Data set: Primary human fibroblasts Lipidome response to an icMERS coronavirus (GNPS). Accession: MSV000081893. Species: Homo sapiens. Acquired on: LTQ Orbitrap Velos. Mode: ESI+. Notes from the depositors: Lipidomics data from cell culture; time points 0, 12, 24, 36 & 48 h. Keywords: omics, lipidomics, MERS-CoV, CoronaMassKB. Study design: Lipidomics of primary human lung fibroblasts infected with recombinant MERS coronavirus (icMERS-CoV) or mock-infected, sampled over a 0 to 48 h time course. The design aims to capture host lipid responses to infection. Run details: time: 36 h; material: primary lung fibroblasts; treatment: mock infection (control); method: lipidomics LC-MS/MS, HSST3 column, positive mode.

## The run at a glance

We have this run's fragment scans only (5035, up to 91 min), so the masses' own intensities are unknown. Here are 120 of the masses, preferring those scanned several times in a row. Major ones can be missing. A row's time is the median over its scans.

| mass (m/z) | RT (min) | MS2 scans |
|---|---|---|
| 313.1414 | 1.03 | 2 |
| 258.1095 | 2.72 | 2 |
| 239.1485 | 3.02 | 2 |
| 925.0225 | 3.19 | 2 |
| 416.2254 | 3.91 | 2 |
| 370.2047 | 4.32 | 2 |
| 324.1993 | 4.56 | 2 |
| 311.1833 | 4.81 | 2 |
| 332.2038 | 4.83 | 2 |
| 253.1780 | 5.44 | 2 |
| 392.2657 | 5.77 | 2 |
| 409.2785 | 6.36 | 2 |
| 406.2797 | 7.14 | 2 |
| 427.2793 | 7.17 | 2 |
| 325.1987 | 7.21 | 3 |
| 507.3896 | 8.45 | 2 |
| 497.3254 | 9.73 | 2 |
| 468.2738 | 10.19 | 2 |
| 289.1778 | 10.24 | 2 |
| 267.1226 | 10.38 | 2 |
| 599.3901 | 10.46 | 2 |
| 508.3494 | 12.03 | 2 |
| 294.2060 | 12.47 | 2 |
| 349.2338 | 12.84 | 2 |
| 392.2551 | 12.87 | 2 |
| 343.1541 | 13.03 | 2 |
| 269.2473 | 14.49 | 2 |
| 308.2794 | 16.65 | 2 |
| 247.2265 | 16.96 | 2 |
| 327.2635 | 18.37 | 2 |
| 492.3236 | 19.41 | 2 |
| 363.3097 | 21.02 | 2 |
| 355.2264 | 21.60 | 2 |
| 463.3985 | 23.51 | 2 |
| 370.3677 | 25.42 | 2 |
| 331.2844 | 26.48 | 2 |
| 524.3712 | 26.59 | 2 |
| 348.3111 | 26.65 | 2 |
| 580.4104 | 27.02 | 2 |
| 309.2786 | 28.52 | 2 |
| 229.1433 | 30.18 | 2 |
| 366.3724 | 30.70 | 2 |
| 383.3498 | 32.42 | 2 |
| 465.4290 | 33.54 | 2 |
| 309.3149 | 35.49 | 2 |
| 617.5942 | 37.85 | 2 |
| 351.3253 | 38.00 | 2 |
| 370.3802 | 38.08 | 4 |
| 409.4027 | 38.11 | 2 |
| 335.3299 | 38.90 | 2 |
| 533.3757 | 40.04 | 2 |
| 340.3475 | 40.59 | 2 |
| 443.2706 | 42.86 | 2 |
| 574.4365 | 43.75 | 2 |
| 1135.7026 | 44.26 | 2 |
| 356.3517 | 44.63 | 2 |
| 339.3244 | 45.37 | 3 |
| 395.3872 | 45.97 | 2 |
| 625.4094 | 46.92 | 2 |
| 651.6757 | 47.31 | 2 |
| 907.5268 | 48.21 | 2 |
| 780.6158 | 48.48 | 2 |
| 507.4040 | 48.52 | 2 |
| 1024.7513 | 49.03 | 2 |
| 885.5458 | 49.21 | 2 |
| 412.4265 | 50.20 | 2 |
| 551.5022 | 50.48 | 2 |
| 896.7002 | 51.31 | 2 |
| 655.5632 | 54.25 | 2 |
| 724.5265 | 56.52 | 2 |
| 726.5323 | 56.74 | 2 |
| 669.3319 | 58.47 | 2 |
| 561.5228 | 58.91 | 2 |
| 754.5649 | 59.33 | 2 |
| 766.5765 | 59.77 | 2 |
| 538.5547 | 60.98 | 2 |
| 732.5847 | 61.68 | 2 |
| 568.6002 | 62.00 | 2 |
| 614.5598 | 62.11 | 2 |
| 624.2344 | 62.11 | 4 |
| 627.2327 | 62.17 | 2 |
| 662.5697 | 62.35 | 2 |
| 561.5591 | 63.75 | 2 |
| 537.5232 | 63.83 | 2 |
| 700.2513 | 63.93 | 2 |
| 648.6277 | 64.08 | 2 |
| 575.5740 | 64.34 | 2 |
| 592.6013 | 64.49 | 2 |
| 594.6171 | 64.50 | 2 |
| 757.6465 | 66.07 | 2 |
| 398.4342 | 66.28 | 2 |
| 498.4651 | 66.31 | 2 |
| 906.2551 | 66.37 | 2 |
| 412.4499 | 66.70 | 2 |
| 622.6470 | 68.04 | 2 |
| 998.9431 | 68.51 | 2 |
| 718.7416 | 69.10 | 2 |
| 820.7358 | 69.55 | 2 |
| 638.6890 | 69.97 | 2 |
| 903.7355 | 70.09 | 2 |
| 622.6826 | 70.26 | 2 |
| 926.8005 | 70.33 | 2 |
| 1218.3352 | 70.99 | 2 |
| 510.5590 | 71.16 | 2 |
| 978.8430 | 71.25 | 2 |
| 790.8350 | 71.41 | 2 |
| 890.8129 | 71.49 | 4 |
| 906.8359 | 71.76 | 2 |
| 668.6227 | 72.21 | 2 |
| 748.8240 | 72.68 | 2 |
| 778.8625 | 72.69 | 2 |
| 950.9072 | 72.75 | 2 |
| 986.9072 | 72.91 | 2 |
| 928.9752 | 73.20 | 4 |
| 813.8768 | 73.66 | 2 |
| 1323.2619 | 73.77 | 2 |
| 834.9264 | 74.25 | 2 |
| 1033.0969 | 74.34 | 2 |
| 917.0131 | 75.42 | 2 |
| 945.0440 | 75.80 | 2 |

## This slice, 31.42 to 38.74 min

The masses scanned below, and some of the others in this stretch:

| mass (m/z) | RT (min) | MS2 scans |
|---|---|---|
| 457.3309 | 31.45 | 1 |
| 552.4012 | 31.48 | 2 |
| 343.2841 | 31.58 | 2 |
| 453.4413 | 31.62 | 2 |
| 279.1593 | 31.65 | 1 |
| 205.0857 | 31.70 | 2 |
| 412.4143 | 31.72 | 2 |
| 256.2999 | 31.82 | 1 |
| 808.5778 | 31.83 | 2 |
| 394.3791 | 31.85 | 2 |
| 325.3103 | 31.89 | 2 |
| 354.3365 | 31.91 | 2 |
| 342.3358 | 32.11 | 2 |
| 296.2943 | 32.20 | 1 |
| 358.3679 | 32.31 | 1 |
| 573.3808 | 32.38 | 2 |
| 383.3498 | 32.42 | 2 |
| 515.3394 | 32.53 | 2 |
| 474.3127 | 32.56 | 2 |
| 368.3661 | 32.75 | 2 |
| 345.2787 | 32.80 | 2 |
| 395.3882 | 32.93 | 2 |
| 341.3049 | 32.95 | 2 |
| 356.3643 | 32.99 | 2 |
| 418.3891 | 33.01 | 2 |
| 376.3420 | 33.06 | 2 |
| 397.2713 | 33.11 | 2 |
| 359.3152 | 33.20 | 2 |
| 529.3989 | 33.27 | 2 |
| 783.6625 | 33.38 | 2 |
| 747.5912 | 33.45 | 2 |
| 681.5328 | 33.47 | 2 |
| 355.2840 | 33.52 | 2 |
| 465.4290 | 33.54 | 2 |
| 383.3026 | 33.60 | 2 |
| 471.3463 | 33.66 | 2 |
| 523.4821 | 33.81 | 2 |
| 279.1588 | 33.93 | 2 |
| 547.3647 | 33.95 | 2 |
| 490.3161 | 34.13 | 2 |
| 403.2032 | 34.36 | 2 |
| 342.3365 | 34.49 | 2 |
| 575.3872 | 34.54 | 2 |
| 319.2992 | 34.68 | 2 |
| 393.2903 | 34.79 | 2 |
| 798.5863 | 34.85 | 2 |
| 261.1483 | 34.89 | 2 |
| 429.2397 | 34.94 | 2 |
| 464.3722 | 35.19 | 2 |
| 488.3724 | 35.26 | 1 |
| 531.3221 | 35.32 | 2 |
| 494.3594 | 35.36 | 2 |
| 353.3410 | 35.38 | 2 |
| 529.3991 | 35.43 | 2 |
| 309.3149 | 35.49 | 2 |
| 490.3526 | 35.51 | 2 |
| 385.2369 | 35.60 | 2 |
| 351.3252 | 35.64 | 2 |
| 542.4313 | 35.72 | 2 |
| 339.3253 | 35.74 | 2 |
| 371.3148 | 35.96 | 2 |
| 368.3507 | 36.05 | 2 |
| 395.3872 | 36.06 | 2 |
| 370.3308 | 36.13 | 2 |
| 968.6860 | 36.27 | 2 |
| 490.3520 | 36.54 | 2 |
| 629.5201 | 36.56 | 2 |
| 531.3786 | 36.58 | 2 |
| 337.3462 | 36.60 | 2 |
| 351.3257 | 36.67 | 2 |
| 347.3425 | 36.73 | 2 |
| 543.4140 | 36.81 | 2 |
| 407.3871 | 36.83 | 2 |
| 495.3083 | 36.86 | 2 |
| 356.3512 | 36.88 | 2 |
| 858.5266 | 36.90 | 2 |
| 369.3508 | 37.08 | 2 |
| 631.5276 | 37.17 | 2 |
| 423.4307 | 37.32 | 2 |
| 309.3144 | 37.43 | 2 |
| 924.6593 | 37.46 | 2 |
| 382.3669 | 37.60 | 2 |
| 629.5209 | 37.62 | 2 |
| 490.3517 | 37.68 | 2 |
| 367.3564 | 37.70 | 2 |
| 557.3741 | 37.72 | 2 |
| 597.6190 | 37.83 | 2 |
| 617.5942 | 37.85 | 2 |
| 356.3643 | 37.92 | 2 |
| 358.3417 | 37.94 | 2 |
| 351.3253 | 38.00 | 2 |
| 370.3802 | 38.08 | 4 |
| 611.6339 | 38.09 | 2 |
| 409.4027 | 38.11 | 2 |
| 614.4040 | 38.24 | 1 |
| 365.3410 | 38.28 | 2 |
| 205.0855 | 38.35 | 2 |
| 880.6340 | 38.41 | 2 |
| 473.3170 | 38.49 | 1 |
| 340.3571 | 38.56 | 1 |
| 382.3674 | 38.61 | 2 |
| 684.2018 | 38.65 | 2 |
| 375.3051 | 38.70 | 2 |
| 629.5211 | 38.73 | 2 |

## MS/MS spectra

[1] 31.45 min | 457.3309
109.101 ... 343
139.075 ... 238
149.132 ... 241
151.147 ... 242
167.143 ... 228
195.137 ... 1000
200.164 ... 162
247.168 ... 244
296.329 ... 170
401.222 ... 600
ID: Ion formula probably C29H45O4+. The call may need more than this one scan.
Peak assignments: 109.101 C8H13+; 139.075 C8H11O2+; 149.132 C11H17+; 151.147 C11H19+; 167.143 C11H19O+; 195.137 C12H19O2+; 247.168 C16H23O2+

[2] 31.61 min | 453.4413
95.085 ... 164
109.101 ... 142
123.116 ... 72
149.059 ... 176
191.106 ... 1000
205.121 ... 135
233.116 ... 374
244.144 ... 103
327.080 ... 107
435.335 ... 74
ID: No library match. Formula: undetermined. By mass alone: 123.116 C9H15+, 109.101 C8H13+, 95.085 C7H11+.

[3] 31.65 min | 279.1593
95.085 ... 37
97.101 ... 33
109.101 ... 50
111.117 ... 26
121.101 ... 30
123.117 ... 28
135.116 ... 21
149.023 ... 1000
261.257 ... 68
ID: Level 3: C16H22O4 | [M+H]+ | Dibutyl phthalate or isomer | CCCCOC(=O)c1ccccc1C(=O)OCCCC. (Benzenoids > Benzene and substituted derivatives).
Peak assignments: 95.085 C7H11+; 109.101 C8H13+; 121.101 C9H13+; 123.117 C9H15+; 135.116 C10H15+; 149.023 C8H5O3+

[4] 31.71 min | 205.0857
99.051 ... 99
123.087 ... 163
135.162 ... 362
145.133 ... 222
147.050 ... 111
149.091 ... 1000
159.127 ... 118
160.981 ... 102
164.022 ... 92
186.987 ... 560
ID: The ion is C12H13O3+. This scan alone may not settle the call. Much of the strong signal is not assigned to this ion.

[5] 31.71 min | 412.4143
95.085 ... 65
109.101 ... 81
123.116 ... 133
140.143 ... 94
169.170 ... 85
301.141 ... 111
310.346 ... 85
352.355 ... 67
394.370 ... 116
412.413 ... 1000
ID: Ion formula probably C26H54NO2+. This scan alone may not settle the call.
Peak assignments: 95.085 C7H11+; 109.101 C8H13+; 123.116 C9H15+; 140.143 C9H18N+; 310.346 C21H44N+; 352.355 C23H46NO+ loss of C3H8O; 412.413 C26H54NO2+ precursor

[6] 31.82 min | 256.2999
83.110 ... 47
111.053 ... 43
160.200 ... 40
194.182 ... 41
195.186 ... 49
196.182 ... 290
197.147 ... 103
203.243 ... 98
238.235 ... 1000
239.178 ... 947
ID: Ion formula probably C17H38N+. Much of the strong signal is not assigned to this ion.

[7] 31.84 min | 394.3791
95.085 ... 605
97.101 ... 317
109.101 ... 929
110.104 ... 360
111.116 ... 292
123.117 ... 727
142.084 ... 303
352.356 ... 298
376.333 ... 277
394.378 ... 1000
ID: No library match. Candidate ion formulas, none certain: C24H48N3O+, score 0.18. By mass alone: 123.117 C9H15+, 111.116 C8H15+, 109.101 C8H13+, 97.101 C7H13+, 95.085 C7H11+.

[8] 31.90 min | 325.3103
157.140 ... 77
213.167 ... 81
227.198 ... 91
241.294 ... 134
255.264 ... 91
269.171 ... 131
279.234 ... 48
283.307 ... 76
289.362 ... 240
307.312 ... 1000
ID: The ion is C21H41O2+. This scan alone may not settle the call. Much of the strong signal is not assigned to this ion.

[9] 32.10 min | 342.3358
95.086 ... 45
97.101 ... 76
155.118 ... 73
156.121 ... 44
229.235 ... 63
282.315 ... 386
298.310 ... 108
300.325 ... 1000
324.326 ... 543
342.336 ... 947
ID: Ion C21H44NO2+, likely [M+H]+ of C21H43NO2; structure open.
Peak assignments: 95.086 C7H11+; 97.101 C7H13+; 282.315 C19H40N+ loss of C2H4O2; 298.310 C19H40NO+ loss of C2H4O; 300.325 C19H42NO+ loss of C2H2O; 324.326 C21H42NO+ loss of H2O; 342.336 C21H44NO2+ precursor

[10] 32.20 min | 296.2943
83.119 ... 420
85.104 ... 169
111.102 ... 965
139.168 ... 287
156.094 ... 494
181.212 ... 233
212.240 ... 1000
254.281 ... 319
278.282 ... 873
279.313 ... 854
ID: Ion formula probably C19H38NO+.

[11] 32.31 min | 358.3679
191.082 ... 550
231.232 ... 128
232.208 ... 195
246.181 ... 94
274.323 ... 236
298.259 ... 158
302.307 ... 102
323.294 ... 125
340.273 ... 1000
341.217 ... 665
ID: Ion formula probably C22H48NO2+. This scan alone may not settle the call.

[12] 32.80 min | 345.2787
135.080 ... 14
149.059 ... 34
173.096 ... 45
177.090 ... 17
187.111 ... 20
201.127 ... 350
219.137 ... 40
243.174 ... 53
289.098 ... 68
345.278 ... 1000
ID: The ion is C23H37O2+.
Peak assignments: 135.080 C9H11O+; 149.059 C9H9O2+; 173.096 C12H13O+; 177.090 C11H13O2+; 187.111 C13H15O+; 201.127 C14H17O+; 219.137 C14H19O2+; 243.174 C17H23O+; 345.278 C23H37O2+ precursor

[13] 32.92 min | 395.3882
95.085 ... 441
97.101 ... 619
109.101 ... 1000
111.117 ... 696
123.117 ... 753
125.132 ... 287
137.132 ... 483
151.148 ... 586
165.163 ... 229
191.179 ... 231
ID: Ion C26H51O2+, likely [M+H]+ of C26H50O2; structure open.
Peak assignments: 95.085 C7H11+; 97.101 C7H13+; 109.101 C8H13+; 111.117 C8H15+; 123.117 C9H15+; 125.132 C9H17+; 137.132 C10H17+; 151.148 C11H19+; 165.163 C12H21+; 191.179 C14H23+

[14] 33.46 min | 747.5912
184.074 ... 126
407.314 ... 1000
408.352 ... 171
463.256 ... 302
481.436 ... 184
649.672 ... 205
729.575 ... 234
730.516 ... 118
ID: Ion formula probably C49H79O5+.

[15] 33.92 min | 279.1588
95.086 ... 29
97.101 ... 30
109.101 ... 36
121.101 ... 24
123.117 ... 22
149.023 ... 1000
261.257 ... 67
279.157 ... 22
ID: Level 3: C16H22O4 | [M+H]+ | Dibutyl phthalate or isomer | CCCCOC(=O)c1ccccc1C(=O)OCCCC. Compound class: Benzene and substituted derivatives.
Peak assignments: 95.086 C7H11+; 109.101 C8H13+; 121.101 C9H13+; 123.117 C9H15+; 149.023 C8H5O3+; 279.157 C16H23O4+ precursor

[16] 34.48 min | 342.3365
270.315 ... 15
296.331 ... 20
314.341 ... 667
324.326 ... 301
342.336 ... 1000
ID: Ion C21H44NO2+, likely [M+H]+ of C21H43NO2; structure open.
Peak assignments: 314.341 C20H44NO+ loss of CO; 324.326 C21H42NO+ loss of H2O; 342.336 C21H44NO2+ precursor

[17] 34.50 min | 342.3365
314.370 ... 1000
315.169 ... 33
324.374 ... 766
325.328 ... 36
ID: Ion formula probably C21H44NO2+. Much of the strong signal is not assigned to this ion.

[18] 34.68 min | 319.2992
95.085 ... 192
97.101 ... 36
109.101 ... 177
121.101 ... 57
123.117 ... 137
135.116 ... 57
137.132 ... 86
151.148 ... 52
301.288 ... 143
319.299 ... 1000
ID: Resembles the [M+H-H2O]+ spectrum of FA 18:2 (m/z 263.2369); the precursor differs by +C4H8. Ion formula C22H39O+. Reads as C4H8 more (longer chain). The scaffold is a hypothesis.
Peak assignments: 95.085 C7H11+; 97.101 C7H13+; 109.101 C8H13+; 121.101 C9H13+; 123.117 C9H15+; 135.116 C10H15+; 137.132 C10H17+; 151.148 C11H19+; 301.288 C22H37+ loss of H2O; 319.299 C22H39O+ precursor

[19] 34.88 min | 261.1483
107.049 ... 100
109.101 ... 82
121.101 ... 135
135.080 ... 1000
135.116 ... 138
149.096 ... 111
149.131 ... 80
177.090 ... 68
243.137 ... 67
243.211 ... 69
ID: The ion is C16H21O3+.
Peak assignments: 107.049 C7H7O+; 109.101 C8H13+; 121.101 C9H13+; 135.080 C9H11O+; 135.116 C10H15+; 149.096 C10H13O+; 149.131 C11H17+; 177.090 C11H13O2+ loss of C5H8O; 243.137 C16H19O2+ loss of H2O

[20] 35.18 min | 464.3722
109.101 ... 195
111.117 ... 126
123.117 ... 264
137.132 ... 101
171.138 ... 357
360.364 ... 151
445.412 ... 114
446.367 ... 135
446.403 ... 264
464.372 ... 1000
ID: The ion is C28H50NO4+.
Peak assignments: 109.101 C8H13+; 111.117 C8H15+; 123.117 C9H15+; 137.132 C10H17+; 171.138 C10H19O2+; 464.372 C28H50NO4+ precursor

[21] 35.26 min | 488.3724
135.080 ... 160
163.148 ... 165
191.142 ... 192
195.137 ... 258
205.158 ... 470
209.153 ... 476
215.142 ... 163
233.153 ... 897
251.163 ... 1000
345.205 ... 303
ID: The ion is C30H50NO4+.
Peak assignments: 135.080 C9H11O+; 163.148 C12H19+; 191.142 C13H19O+; 195.137 C12H19O2+; 205.158 C14H21O+; 209.153 C13H21O2+; 215.142 C15H19O+; 233.153 C15H21O2+; 251.163 C15H23O3+; 345.205 C21H29O4+

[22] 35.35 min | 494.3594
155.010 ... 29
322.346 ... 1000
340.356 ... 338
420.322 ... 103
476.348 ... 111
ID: Lipid LPE O-20:1 (C25H52NO6P, [M+H]+); chains and positions are not fixed.
Peak assignments: 322.346 C22H44N+; 340.356 C22H46NO+; 420.322 C22H47NO4P+ loss of C3H6O2; 476.348 C25H51NO5P+ loss of H2O

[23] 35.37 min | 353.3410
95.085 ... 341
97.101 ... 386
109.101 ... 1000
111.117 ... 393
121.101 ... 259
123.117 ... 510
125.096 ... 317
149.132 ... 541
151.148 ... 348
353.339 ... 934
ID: Ion C23H45O2+, likely [M+H]+ of C23H44O2; structure open.
Peak assignments: 95.085 C7H11+; 97.101 C7H13+; 109.101 C8H13+; 111.117 C8H15+; 121.101 C9H13+; 123.117 C9H15+; 125.096 C8H13O+; 149.132 C11H17+; 151.148 C11H19+; 353.339 C23H45O2+ precursor

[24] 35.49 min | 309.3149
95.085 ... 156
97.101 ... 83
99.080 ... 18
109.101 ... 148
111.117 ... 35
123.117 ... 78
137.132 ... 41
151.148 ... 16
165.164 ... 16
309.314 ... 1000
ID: The ion is C21H41O+.
Peak assignments: 95.085 C7H11+; 97.101 C7H13+; 99.080 C6H11O+; 109.101 C8H13+; 111.117 C8H15+; 123.117 C9H15+; 137.132 C10H17+; 151.148 C11H19+; 165.164 C12H21+; 309.314 C21H41O+ precursor

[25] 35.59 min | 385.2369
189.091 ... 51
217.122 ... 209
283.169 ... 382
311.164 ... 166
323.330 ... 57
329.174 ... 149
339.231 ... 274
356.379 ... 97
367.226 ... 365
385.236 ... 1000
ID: The ion is C24H33O4+.
Peak assignments: 189.091 C12H13O2+; 217.122 C14H17O2+; 283.169 C19H23O2+; 311.164 C20H23O3+ loss of C4H10O; 329.174 C20H25O4+ loss of C4H8; 339.231 C23H31O2+ loss of CH2O2; 367.226 C24H31O3+ loss of H2O; 385.236 C24H33O4+ precursor

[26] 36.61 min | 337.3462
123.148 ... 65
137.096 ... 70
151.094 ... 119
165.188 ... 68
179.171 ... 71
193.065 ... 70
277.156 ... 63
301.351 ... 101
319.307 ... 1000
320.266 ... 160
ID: The ion is C23H45O+. This scan alone may not settle the call. Much of the strong signal is not assigned to this ion.

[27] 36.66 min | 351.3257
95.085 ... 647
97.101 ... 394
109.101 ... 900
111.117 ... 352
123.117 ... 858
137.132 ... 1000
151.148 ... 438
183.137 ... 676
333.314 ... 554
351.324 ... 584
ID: The ion is C23H43O2+.
Peak assignments: 95.085 C7H11+; 97.101 C7H13+; 109.101 C8H13+; 111.117 C8H15+; 123.117 C9H15+; 137.132 C10H17+; 151.148 C11H19+; 183.137 C11H19O2+; 333.314 C23H41O+ loss of H2O; 351.324 C23H43O2+ precursor

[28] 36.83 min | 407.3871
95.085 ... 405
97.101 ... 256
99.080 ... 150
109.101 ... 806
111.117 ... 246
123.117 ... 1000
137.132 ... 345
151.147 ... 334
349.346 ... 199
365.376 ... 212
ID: Ion C27H51O2+, likely [M+H]+ of C27H50O2; structure open.
Peak assignments: 95.085 C7H11+; 97.101 C7H13+; 99.080 C6H11O+; 109.101 C8H13+; 111.117 C8H15+; 123.117 C9H15+; 137.132 C10H17+; 151.147 C11H19+; 349.346 C24H45O+ loss of C3H6O; 365.376 C25H49O+ loss of C2H2O

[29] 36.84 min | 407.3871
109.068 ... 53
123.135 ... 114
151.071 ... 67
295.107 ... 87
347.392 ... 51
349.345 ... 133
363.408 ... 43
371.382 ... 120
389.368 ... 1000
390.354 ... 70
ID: The ion is C27H51O2+. This scan alone may not settle the call. Much of the strong signal is not assigned to this ion.

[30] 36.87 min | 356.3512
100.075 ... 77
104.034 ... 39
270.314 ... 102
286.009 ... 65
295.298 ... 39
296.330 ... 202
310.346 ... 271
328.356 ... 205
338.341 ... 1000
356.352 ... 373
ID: Ion formula probably C22H46NO2+.
Peak assignments: 100.075 C5H10NO+; 270.314 C18H40N+ loss of C4H6O2; 296.330 C20H42N+ loss of C2H4O2; 310.346 C21H44N+ loss of CH2O2; 328.356 C21H46NO+ loss of CO; 338.341 C22H44NO+ loss of H2O; 356.352 C22H46NO2+ precursor

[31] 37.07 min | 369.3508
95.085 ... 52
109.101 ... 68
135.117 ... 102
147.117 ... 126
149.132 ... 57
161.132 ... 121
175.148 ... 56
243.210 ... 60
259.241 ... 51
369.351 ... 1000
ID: The ion is C27H45+. Likely class: Steroids and steroid derivatives.
Peak assignments: 95.085 C7H11+; 109.101 C8H13+; 135.117 C10H15+; 147.117 C11H15+; 149.132 C11H17+; 161.132 C12H17+; 175.148 C13H19+; 243.210 C18H27+; 259.241 C19H31+; 369.351 C27H45+ precursor

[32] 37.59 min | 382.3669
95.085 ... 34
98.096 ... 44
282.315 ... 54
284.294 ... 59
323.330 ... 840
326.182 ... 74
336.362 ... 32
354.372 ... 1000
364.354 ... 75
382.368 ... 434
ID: Ion C24H48NO2+, likely [M+H]+ of C24H47NO2; structure open.
Peak assignments: 98.096 C6H12N+; 282.315 C19H40N+; 284.294 C18H38NO+ loss of C6H10O; 323.330 C22H43O+ loss of C2H5NO; 354.372 C23H48NO+ loss of CO; 364.354 C24H46NO+ loss of H2O; 382.368 C24H48NO2+ precursor

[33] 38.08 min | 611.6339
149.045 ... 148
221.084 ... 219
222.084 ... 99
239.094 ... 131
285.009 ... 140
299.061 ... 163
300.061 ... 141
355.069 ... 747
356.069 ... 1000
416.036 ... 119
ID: Reads as siloxane background ion.

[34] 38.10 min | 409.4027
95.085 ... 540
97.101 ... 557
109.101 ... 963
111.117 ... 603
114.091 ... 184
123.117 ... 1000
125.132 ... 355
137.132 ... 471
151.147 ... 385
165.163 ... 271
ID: Ion C27H53O2+, likely [M+H]+ of C27H52O2; structure open.
Peak assignments: 95.085 C7H11+; 97.101 C7H13+; 109.101 C8H13+; 111.117 C8H15+; 123.117 C9H15+; 125.132 C9H17+; 137.132 C10H17+; 151.147 C11H19+; 165.163 C12H21+

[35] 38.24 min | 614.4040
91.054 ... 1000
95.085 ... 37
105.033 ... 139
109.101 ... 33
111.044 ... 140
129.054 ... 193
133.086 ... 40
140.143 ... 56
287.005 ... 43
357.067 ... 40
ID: Ion C36H56NO7+, likely [M+NH4]+ of C36H52O7; structure open.
Structure candidates for C36H52O7 [M+NH4]+, most likely first: CCCCCCCCCCCCCCCC(=O)OCC(O)C1OC(c2ccccc2)OC2COC(c3ccccc3)OC21 18%; CC(C)CCCCCCCCCCCCC(=O)OCC(O)C1OC(c2ccccc2)OC2COC(c3ccccc3)OC21 10%; something else 72%
Peak assignments: 91.054 C7H7+; 105.033 C7H5O+; 111.044 C6H7O2+; 129.054 C6H9O3+

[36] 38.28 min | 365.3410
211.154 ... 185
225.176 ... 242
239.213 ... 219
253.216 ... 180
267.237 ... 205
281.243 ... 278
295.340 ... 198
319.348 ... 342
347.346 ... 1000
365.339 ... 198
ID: The ion is C24H45O2+. This scan alone may not settle the call. Much of the strong signal is not assigned to this ion.

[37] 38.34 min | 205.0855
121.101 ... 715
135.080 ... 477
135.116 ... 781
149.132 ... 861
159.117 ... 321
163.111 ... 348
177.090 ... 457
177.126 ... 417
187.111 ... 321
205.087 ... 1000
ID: The ion is C12H13O3+.

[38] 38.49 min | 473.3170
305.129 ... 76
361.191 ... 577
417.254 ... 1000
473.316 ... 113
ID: Ion C29H46O3P+, likely [M+H]+ of C29H45O3P; structure open. Likely class: Benzene and substituted derivatives.
Peak assignments: 305.129 C17H22O3P+; 361.191 C21H30O3P+; 417.254 C25H38O3P+ loss of C4H8; 473.316 C29H46O3P+ precursor

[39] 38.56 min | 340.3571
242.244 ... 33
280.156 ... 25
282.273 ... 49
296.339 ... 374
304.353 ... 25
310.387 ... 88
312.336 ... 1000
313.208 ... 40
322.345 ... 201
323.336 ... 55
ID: Ion formula probably C22H46NO+.
Peak assignments: 322.345 C22H44N+ loss of H2O

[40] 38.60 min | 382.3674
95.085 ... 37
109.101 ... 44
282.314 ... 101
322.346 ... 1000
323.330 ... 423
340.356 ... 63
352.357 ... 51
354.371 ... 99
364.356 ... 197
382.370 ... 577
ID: Ion C24H48NO2+, likely [M+H]+ of C24H47NO2; structure open.
Peak assignments: 109.101 C8H13+; 282.314 C19H40N+; 322.346 C22H44N+ loss of C2H4O2; 323.330 C22H43O+ loss of C2H5NO; 340.356 C22H46NO+ loss of C2H2O; 352.357 C23H46NO+ loss of CH2O; 354.371 C23H48NO+ loss of CO; 364.356 C24H46NO+ loss of H2O; 382.370 C24H48NO2+ precursor

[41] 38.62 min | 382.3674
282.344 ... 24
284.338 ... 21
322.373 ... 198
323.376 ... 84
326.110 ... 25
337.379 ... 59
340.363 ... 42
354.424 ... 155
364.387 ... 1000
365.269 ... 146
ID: Ion formula probably C24H48NO2+. This scan alone may not settle the call. Much of the strong signal is not assigned to this ion.

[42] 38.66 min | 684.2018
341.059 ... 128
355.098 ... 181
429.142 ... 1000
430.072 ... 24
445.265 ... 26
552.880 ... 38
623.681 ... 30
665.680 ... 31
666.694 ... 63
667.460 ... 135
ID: Reads as siloxane background ion. This scan alone may not settle the call.

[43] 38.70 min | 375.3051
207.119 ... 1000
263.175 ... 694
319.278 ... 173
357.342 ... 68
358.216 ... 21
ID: Ion formula probably C28H39+. This scan alone may not settle the call. Much of the strong signal is not assigned to this ion.

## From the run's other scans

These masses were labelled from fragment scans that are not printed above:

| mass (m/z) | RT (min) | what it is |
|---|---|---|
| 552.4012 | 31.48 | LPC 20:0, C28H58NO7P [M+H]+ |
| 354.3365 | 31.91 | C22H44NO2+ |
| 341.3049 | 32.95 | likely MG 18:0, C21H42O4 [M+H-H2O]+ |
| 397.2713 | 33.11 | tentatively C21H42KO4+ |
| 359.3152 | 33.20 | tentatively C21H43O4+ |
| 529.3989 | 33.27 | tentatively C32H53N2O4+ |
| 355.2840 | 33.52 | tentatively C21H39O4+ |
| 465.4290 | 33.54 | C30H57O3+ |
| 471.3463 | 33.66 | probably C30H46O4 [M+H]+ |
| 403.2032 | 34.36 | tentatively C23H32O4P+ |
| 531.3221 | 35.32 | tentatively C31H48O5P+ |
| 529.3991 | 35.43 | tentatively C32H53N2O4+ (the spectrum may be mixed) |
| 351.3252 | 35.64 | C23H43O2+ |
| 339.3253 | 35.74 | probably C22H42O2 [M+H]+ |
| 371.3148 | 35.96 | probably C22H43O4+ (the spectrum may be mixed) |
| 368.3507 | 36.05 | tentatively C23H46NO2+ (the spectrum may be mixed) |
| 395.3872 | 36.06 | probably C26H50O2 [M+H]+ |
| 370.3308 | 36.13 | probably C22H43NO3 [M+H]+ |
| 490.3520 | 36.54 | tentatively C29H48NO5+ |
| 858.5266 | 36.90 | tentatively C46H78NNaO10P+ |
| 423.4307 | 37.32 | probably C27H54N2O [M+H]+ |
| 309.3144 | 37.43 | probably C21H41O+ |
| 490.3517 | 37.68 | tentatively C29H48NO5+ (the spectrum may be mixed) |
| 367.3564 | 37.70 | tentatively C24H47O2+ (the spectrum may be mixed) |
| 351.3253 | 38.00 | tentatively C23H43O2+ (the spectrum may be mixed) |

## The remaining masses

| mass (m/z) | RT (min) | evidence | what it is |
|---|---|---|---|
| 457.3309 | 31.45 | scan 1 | tentatively C29H45O4+ |
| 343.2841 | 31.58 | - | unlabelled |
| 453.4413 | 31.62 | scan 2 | unlabelled |
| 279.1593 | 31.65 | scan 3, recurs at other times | tentatively Dibutyl phthalate or an isomer, C16H22O4 [M+H]+, usually a lab contaminant (perhaps background, or a peak's tail) |
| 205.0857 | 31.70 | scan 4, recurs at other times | probably C12H13O3+ (the spectrum may be mixed) (perhaps background, or a peak's tail) |
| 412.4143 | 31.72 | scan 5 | tentatively C26H54NO2+ |
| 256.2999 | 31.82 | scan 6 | tentatively C17H38N+ (the spectrum may be mixed) |
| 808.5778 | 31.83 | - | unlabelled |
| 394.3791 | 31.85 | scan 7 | unlabelled |
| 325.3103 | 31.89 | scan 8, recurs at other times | probably C21H41O2+ (the spectrum may be mixed) (perhaps background, or a peak's tail) |
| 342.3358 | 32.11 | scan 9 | probably C21H43NO2 [M+H]+ |
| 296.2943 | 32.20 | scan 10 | tentatively C19H38NO+ |
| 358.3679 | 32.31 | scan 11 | tentatively C22H48NO2+ |
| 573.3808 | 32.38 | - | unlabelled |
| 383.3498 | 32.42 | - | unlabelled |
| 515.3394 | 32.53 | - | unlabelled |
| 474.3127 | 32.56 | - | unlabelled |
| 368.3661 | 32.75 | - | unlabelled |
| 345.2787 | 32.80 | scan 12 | C23H37O2+ |
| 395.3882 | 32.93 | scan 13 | probably C26H50O2 [M+H]+ |
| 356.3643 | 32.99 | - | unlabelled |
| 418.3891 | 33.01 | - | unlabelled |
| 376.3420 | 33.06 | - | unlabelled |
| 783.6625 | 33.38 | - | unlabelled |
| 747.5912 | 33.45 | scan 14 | tentatively C49H79O5+ |
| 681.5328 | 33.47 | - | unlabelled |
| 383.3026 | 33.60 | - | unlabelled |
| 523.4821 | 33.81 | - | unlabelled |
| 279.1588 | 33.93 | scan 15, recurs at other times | tentatively Dibutyl phthalate or an isomer, C16H22O4 [M+H]+, usually a lab contaminant (perhaps background, or a peak's tail) |
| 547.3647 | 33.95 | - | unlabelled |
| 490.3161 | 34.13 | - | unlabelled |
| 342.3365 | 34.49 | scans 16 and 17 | probably C21H43NO2 [M+H]+ |
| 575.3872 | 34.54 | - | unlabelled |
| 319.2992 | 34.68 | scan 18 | C22H39O+ |
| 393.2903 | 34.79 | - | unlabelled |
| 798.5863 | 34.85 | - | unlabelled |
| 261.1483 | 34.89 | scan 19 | C16H21O3+ |
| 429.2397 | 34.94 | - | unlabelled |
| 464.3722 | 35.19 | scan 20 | C28H50NO4+ |
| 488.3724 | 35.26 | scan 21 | C30H50NO4+ |
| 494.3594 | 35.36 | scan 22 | LPE O-20:1, C25H52NO6P [M+H]+ |
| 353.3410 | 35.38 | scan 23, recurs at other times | probably C23H44O2 [M+H]+ (perhaps background, or a peak's tail) |
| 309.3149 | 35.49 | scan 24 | C21H41O+ |
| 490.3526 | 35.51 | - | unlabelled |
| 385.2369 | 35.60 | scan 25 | C24H33O4+ |
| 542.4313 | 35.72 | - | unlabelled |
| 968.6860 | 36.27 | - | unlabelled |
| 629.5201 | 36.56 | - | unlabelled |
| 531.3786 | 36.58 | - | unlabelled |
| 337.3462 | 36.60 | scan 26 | probably C23H45O+ (the spectrum may be mixed) |
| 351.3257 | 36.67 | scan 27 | C23H43O2+ |
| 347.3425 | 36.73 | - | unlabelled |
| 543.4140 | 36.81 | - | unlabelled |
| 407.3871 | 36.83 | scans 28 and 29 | probably C27H50O2 [M+H]+ |
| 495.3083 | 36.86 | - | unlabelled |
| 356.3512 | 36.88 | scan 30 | tentatively C22H46NO2+ |
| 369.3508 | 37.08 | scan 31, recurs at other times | C27H45+ (perhaps background, or a peak's tail) |
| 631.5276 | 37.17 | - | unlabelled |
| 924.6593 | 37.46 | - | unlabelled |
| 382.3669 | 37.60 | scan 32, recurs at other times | probably C24H47NO2 [M+H]+ (perhaps background, or a peak's tail) |
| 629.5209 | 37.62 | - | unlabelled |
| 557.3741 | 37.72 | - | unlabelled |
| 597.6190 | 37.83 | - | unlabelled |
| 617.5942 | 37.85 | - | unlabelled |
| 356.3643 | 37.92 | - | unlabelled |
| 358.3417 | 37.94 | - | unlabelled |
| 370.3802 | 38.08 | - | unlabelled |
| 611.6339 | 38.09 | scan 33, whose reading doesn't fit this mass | unlabelled |
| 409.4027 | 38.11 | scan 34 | probably C27H52O2 [M+H]+ |
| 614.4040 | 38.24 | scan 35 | probably C36H52O7 [M+NH4]+ |
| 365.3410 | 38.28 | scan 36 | probably C24H45O2+ (the spectrum may be mixed) |
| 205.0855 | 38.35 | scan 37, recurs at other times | probably C12H13O3+ (perhaps background, or a peak's tail) |
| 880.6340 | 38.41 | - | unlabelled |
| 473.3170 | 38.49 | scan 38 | probably C29H45O3P [M+H]+ |
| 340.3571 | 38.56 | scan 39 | tentatively C22H46NO+ |
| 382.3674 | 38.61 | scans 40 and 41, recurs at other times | probably C24H47NO2 [M+H]+ (perhaps background, or a peak's tail) |
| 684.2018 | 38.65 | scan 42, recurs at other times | probably a siloxane background ion (perhaps background, or a peak's tail) |
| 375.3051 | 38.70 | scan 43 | tentatively C28H39+ (the spectrum may be mixed) |
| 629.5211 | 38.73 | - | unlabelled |